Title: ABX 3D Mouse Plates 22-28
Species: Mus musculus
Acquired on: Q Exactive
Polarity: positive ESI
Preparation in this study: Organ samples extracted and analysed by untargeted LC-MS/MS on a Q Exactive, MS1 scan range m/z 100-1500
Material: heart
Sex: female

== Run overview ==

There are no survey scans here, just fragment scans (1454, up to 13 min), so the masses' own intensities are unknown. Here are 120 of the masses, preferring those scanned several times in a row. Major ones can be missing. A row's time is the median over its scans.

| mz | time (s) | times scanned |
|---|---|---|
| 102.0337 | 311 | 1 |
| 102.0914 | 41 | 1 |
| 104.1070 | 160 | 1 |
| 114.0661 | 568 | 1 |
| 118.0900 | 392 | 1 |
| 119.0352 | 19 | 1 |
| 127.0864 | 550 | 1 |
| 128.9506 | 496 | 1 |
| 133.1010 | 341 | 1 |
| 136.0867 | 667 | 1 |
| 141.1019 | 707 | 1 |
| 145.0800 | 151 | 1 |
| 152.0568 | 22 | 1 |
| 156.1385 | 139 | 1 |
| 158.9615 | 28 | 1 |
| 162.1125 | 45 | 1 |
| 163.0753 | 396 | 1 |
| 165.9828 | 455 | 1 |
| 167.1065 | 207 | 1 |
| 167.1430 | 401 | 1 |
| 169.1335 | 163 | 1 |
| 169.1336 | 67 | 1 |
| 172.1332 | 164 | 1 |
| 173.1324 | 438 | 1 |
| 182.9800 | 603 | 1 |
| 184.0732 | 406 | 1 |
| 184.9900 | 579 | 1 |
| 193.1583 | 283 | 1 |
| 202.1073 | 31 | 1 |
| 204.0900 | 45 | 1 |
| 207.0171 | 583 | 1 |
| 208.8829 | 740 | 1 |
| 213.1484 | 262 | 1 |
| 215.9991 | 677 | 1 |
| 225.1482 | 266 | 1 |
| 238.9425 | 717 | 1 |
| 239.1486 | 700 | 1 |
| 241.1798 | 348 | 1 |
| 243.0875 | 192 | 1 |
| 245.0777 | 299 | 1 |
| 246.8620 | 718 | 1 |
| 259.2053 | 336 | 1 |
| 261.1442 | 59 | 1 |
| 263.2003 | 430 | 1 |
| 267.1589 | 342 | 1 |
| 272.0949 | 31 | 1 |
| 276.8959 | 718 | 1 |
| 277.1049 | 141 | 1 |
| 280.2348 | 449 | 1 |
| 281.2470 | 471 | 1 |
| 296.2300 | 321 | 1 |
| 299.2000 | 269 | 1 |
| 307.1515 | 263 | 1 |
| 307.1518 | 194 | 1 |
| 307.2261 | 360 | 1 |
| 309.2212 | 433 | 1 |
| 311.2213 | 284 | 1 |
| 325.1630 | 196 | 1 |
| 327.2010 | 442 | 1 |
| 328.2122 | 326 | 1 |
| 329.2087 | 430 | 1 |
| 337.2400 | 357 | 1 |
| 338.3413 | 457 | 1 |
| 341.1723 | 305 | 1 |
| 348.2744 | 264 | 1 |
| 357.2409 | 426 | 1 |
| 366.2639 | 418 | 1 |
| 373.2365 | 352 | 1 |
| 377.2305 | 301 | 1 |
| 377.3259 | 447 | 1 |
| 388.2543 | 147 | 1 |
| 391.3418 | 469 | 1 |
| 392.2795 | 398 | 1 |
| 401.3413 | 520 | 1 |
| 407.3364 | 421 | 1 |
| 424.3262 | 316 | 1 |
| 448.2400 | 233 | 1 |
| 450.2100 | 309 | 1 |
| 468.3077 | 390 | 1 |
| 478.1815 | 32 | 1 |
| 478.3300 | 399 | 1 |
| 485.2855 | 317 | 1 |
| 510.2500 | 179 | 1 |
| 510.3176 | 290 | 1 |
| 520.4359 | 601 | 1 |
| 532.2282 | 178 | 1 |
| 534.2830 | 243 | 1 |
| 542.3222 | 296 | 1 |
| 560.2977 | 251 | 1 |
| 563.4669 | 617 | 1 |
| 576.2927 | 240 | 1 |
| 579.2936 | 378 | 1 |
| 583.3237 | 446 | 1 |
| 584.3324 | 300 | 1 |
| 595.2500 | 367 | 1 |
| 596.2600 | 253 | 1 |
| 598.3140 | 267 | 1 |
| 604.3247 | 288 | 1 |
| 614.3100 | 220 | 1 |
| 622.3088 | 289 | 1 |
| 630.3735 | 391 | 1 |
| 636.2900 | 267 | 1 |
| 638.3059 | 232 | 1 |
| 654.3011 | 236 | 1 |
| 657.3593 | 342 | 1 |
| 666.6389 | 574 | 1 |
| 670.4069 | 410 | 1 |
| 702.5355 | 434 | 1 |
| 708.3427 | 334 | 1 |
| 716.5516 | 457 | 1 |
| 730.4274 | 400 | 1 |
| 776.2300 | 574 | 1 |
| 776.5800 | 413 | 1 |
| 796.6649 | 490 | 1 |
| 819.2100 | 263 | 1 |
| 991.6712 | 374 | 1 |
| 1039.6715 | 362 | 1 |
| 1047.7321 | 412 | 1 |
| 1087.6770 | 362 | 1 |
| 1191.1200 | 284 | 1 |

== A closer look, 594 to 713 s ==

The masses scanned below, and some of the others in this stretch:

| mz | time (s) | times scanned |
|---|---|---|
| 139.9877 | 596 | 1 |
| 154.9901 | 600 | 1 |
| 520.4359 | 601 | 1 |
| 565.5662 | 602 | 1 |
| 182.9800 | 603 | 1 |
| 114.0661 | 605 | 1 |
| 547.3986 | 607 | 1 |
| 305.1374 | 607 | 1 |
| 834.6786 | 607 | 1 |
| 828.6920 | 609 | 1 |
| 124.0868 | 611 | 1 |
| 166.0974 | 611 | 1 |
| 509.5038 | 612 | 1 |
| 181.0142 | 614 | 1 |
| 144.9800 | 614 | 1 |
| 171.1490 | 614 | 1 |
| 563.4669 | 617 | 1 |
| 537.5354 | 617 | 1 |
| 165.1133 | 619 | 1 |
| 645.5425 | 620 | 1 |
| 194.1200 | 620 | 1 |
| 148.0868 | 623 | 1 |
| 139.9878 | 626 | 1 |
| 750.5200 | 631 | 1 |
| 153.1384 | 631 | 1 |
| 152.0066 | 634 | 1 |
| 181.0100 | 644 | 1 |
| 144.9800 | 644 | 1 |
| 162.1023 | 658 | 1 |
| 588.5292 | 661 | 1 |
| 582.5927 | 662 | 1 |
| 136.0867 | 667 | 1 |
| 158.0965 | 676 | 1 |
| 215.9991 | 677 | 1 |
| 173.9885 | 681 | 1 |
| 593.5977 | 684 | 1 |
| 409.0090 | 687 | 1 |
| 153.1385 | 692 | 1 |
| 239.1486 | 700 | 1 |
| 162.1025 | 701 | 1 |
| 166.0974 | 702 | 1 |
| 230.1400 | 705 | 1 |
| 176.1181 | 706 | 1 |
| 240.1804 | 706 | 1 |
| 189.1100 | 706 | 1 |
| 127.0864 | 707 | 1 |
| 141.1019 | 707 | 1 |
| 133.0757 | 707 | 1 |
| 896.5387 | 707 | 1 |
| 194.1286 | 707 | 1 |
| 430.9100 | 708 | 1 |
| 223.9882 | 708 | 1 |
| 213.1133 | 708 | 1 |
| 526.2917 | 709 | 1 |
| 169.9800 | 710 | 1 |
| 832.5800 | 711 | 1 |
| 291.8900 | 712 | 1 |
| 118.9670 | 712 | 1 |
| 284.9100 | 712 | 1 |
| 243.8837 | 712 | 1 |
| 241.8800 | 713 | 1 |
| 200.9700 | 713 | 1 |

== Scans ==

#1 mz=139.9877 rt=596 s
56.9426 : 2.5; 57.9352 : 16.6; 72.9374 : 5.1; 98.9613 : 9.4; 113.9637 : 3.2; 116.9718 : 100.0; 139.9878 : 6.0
Reads as inorganic or metal-containing ion.

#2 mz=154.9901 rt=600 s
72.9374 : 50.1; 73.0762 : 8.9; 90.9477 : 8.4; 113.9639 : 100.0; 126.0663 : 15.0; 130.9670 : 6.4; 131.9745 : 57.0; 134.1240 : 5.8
Reads as inorganic or metal-containing ion.

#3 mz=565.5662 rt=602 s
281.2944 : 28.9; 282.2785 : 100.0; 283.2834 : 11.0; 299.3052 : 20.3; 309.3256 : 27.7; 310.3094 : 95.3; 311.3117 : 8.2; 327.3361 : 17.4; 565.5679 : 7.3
[M+H]+ of C36H72N2O2; probably N-[2-(hexadecanoylamino)ethyl]octadecanamide, CCCCCCCCCCCCCCCCCC(=O)NCCNC(=O)CCCCCCCCCCCCCCC or a near isomer. Likely class: Fatty Acyls.
Peak assignments:
- 565.5679 = C36H73N2O2+ precursor
- 327.3361 = C20H43N2O+
- 310.3094 = C20H40NO+
- 309.3256 = C20H41N2+
- 299.3052 = C18H39N2O+
- 282.2785 = C18H36NO+
- 281.2944 = C18H37N2+

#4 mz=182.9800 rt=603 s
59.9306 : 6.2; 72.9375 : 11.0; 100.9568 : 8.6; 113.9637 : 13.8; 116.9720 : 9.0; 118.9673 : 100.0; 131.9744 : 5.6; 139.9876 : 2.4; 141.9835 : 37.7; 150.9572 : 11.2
Reads as inorganic or metal-containing ion.

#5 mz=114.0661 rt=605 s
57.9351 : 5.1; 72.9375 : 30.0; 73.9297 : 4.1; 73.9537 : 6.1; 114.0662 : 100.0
Tentative composition C4H8N3O+.

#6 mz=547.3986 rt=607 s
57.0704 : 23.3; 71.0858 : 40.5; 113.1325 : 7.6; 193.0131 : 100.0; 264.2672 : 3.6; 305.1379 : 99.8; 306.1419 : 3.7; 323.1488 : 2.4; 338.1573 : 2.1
Ion C33H55O6+, likely [M+H]+ of C33H54O6; structure open. Likely class: Benzene and substituted derivatives.
Peak assignments:
- 305.1379 = C17H21O5+
- 193.0131 = C9H5O5+
- 113.1325 = C8H17+
- 71.0858 = C5H11+
- 57.0704 = C4H9+

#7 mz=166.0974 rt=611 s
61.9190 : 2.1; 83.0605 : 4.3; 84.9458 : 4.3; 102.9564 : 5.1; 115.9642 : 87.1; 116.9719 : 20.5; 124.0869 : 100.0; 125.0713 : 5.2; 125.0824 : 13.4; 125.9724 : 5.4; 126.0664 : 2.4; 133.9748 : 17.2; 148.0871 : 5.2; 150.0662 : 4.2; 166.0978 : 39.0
The ion is C8H12N3O+. A better scan would help confirm this.

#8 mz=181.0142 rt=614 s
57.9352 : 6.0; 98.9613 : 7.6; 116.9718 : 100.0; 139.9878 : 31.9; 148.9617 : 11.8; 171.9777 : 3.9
Reads as inorganic or metal-containing ion.

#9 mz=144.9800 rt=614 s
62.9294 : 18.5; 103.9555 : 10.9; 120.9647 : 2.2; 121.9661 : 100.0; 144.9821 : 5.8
Reads as inorganic or metal-containing ion. A better scan would help confirm this.

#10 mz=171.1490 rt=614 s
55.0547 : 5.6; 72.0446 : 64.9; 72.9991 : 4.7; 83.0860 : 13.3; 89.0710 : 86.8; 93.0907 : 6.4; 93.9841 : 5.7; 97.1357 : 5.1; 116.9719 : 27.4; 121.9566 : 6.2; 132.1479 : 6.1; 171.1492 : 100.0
Ion C9H19N2O+, likely [M+H]+ of C9H18N2O; structure open.
Structure candidates for C9H18N2O [M+H]+, most likely first:
- 3-Cyclohexyl-1,1-dimethylurea, CN(C)C(=O)NC1CCCCC1 19%
- none of these 81%
Peak assignments:
- 171.1492 = C9H19N2O+ precursor
- 89.0710 = C3H9N2O+ (C6H10 lost)
- 83.0860 = C6H11+ (C3H8N2O lost)
- 72.0446 = C3H6NO+ (C6H13N lost)
- 55.0547 = C4H7+ (C5H12N2O lost)

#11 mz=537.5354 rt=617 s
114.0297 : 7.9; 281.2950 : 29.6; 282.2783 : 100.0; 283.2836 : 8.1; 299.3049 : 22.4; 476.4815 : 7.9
Tentatively N-[2-(hexadecanoylamino)ethyl]hexadecanamide, CCCCCCCCCCCCCCCC(=O)NCCNC(=O)CCCCCCCCCCCCCCC or a related isomer (C34H68N2O2, [M+H]+). Likely class: Fatty Acyls.
Peak assignments:
- 476.4815 = C32H62NO+ (C2H7NO lost)
- 299.3049 = C18H39N2O+
- 282.2783 = C18H36NO+
- 281.2950 = C18H37N2+

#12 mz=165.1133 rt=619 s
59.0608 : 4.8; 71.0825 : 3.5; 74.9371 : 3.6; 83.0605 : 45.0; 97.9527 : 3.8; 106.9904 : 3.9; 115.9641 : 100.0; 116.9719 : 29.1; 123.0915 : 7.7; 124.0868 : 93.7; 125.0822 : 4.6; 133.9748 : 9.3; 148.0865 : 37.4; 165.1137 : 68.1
Tentative composition C8H13N4+.
Peak assignments:
- 165.1137 = C8H13N4+ precursor
- 148.0865 = C8H10N3+ (NH3 lost)
- 125.0822 = C5H9N4+ (C3H4 lost)
- 124.0868 = C6H10N3+ (C2H3N lost)
- 123.0915 = C7H11N2+ (CH2N2 lost)
- 83.0605 = C4H7N2+ (C4H6N2 lost)
- 59.0608 = C2H7N2+ (C6H6N2 lost)

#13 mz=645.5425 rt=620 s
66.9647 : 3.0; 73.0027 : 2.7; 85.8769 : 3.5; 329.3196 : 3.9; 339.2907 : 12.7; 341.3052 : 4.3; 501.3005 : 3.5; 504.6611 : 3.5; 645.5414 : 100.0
Tentative composition C39H74NaO5+.
Peak assignments:
- 645.5414 = C39H74NaO5+ precursor
- 341.3052 = C21H41O3+
- 339.2907 = C21H39O3+
- 329.3196 = C24H41+

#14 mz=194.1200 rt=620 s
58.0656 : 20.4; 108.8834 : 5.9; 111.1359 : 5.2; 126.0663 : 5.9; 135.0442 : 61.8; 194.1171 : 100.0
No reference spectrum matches. No formula scored well. Low-mass fragments fit 58.0656 C3H8N+.

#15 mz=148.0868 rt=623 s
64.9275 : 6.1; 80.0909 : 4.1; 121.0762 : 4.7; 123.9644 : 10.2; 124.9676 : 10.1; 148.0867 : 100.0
The ion is C8H10N3+. A better scan would help confirm this.

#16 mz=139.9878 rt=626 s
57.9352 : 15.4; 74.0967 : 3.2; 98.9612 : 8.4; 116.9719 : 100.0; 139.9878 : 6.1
Reads as inorganic or metal-containing ion.

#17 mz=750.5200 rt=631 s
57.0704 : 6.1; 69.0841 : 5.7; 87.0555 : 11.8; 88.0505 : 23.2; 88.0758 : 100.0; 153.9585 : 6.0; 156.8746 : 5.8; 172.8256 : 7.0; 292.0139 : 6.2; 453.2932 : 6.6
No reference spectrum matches. No formula scored well. Low-mass fragments fit 88.0758 C4H10NO+, 87.0555 C3H7N2O+, 57.0704 C4H9+.

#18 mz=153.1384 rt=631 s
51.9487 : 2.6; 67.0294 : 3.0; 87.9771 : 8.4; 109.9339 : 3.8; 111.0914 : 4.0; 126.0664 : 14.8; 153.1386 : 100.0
Tentative composition C9H17N2+. A better scan would help confirm this.

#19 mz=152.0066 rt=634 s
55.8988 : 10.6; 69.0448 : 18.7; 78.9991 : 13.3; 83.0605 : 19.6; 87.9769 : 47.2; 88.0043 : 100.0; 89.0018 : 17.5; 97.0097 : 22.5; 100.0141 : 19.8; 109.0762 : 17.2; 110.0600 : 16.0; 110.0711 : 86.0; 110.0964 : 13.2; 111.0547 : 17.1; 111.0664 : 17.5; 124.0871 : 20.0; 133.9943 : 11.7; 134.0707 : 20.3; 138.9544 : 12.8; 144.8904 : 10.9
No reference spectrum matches. No formula scored well.

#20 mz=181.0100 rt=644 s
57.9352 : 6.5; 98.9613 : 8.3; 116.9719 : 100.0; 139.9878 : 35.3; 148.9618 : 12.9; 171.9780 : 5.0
Reads as inorganic or metal-containing ion.

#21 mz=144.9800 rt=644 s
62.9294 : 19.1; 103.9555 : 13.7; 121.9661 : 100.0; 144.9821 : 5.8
Reads as inorganic or metal-containing ion. A better scan would help confirm this.

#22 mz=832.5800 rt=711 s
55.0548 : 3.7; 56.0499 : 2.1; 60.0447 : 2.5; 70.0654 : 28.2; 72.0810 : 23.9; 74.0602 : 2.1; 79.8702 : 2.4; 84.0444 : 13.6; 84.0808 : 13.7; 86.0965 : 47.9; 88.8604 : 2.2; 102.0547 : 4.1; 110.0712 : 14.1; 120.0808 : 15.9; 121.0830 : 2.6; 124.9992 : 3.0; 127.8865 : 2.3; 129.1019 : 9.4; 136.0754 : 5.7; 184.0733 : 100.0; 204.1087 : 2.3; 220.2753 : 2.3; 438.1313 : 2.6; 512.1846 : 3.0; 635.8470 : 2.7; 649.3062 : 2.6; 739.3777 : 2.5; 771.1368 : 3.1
[M+H]+ of PC 40:7, C48H82NO8P (rule-based lipid annotation). Sum composition; the individual chains are not resolved.
Peak assignments:
- 184.0733 = C5H15NO4P+
- 136.0754 = C8H10NO+
- 120.0808 = C8H10N+
- 102.0547 = C4H8NO2+
- 86.0965 = C5H12N+
- 84.0808 = C5H10N+
- 84.0444 = C4H6NO+
- 72.0810 = C4H10N+
- 70.0654 = C4H8N+

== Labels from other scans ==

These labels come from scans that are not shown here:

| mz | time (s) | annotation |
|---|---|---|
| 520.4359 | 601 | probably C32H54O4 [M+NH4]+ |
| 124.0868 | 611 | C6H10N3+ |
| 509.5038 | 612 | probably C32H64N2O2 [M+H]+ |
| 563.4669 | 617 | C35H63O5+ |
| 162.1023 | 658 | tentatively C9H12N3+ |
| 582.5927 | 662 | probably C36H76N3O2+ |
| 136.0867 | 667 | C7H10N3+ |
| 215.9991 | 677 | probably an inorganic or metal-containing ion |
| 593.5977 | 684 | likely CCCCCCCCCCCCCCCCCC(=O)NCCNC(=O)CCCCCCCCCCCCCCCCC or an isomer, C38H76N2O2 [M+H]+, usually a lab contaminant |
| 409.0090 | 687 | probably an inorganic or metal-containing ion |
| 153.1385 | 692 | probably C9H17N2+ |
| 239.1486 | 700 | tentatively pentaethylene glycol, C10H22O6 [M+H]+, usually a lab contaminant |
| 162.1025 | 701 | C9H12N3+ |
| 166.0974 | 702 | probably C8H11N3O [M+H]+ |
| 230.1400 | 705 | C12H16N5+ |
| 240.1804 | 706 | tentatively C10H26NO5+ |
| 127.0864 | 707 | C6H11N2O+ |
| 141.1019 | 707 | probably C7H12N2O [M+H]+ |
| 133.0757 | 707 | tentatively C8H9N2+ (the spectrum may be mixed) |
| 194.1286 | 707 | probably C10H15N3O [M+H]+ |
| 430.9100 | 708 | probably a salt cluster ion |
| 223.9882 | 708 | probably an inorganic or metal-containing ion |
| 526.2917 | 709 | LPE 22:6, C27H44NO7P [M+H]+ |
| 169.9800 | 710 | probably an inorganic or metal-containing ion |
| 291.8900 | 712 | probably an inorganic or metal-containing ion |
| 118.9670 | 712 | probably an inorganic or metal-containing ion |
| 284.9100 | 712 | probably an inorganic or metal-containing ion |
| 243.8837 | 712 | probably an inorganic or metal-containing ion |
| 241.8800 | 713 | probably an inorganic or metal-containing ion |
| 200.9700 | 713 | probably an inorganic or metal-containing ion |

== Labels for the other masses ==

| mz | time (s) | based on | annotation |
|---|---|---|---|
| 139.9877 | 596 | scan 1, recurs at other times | probably an inorganic or metal-containing ion (perhaps background, or a peak's tail) |
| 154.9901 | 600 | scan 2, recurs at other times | probably an inorganic or metal-containing ion (perhaps background, or a peak's tail) |
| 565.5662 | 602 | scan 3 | likely N-[2-(hexadecanoylamino)ethyl]octadecanamide or an isomer, C36H72N2O2 [M+H]+, usually a lab contaminant |
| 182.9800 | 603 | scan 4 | probably an inorganic or metal-containing ion |
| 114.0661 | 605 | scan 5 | tentatively C4H8N3O+ |
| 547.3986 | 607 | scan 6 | probably C33H54O6 [M+H]+ |
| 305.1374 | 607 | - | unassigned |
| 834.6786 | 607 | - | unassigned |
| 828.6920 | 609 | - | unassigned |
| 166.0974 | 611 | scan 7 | probably C8H12N3O+ |
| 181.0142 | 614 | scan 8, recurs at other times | probably an inorganic or metal-containing ion (perhaps background, or a peak's tail) |
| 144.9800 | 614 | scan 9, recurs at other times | probably an inorganic or metal-containing ion (perhaps background, or a peak's tail) |
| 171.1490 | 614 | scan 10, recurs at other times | probably C9H18N2O [M+H]+ (perhaps background, or a peak's tail) |
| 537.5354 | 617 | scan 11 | tentatively N-[2-(hexadecanoylamino)ethyl]hexadecanamide or an isomer, C34H68N2O2 [M+H]+, usually a lab contaminant |
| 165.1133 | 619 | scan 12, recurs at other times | tentatively C8H13N4+ (perhaps background, or a peak's tail) |
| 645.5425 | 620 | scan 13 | tentatively C39H74NaO5+ |
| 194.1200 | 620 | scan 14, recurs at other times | unassigned (perhaps background, or a peak's tail) |
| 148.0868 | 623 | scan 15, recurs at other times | probably C8H10N3+ (perhaps background, or a peak's tail) |
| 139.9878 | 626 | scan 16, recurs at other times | probably an inorganic or metal-containing ion (perhaps background, or a peak's tail) |
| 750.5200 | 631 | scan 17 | unassigned |
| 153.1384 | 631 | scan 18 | tentatively C9H17N2+ |
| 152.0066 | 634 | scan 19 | unassigned |
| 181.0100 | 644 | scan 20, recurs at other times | probably an inorganic or metal-containing ion (perhaps background, or a peak's tail) |
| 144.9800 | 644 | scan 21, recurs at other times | probably an inorganic or metal-containing ion (perhaps background, or a peak's tail) |
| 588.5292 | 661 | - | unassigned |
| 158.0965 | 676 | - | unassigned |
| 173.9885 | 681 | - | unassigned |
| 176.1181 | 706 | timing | probably [M+H-H2O]+ of the molecule that gives 194.1286 (C10H15N3O) |
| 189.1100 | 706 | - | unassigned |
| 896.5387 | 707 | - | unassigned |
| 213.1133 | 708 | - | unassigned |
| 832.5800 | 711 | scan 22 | PC 40:7, C48H82NO8P [M+H]+ |

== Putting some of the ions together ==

- At 707 s, 2 masses probably come from one molecule, C10H15N3O: 194.1286 [M+H]+ and 176.1181 [M+H-H2O]+.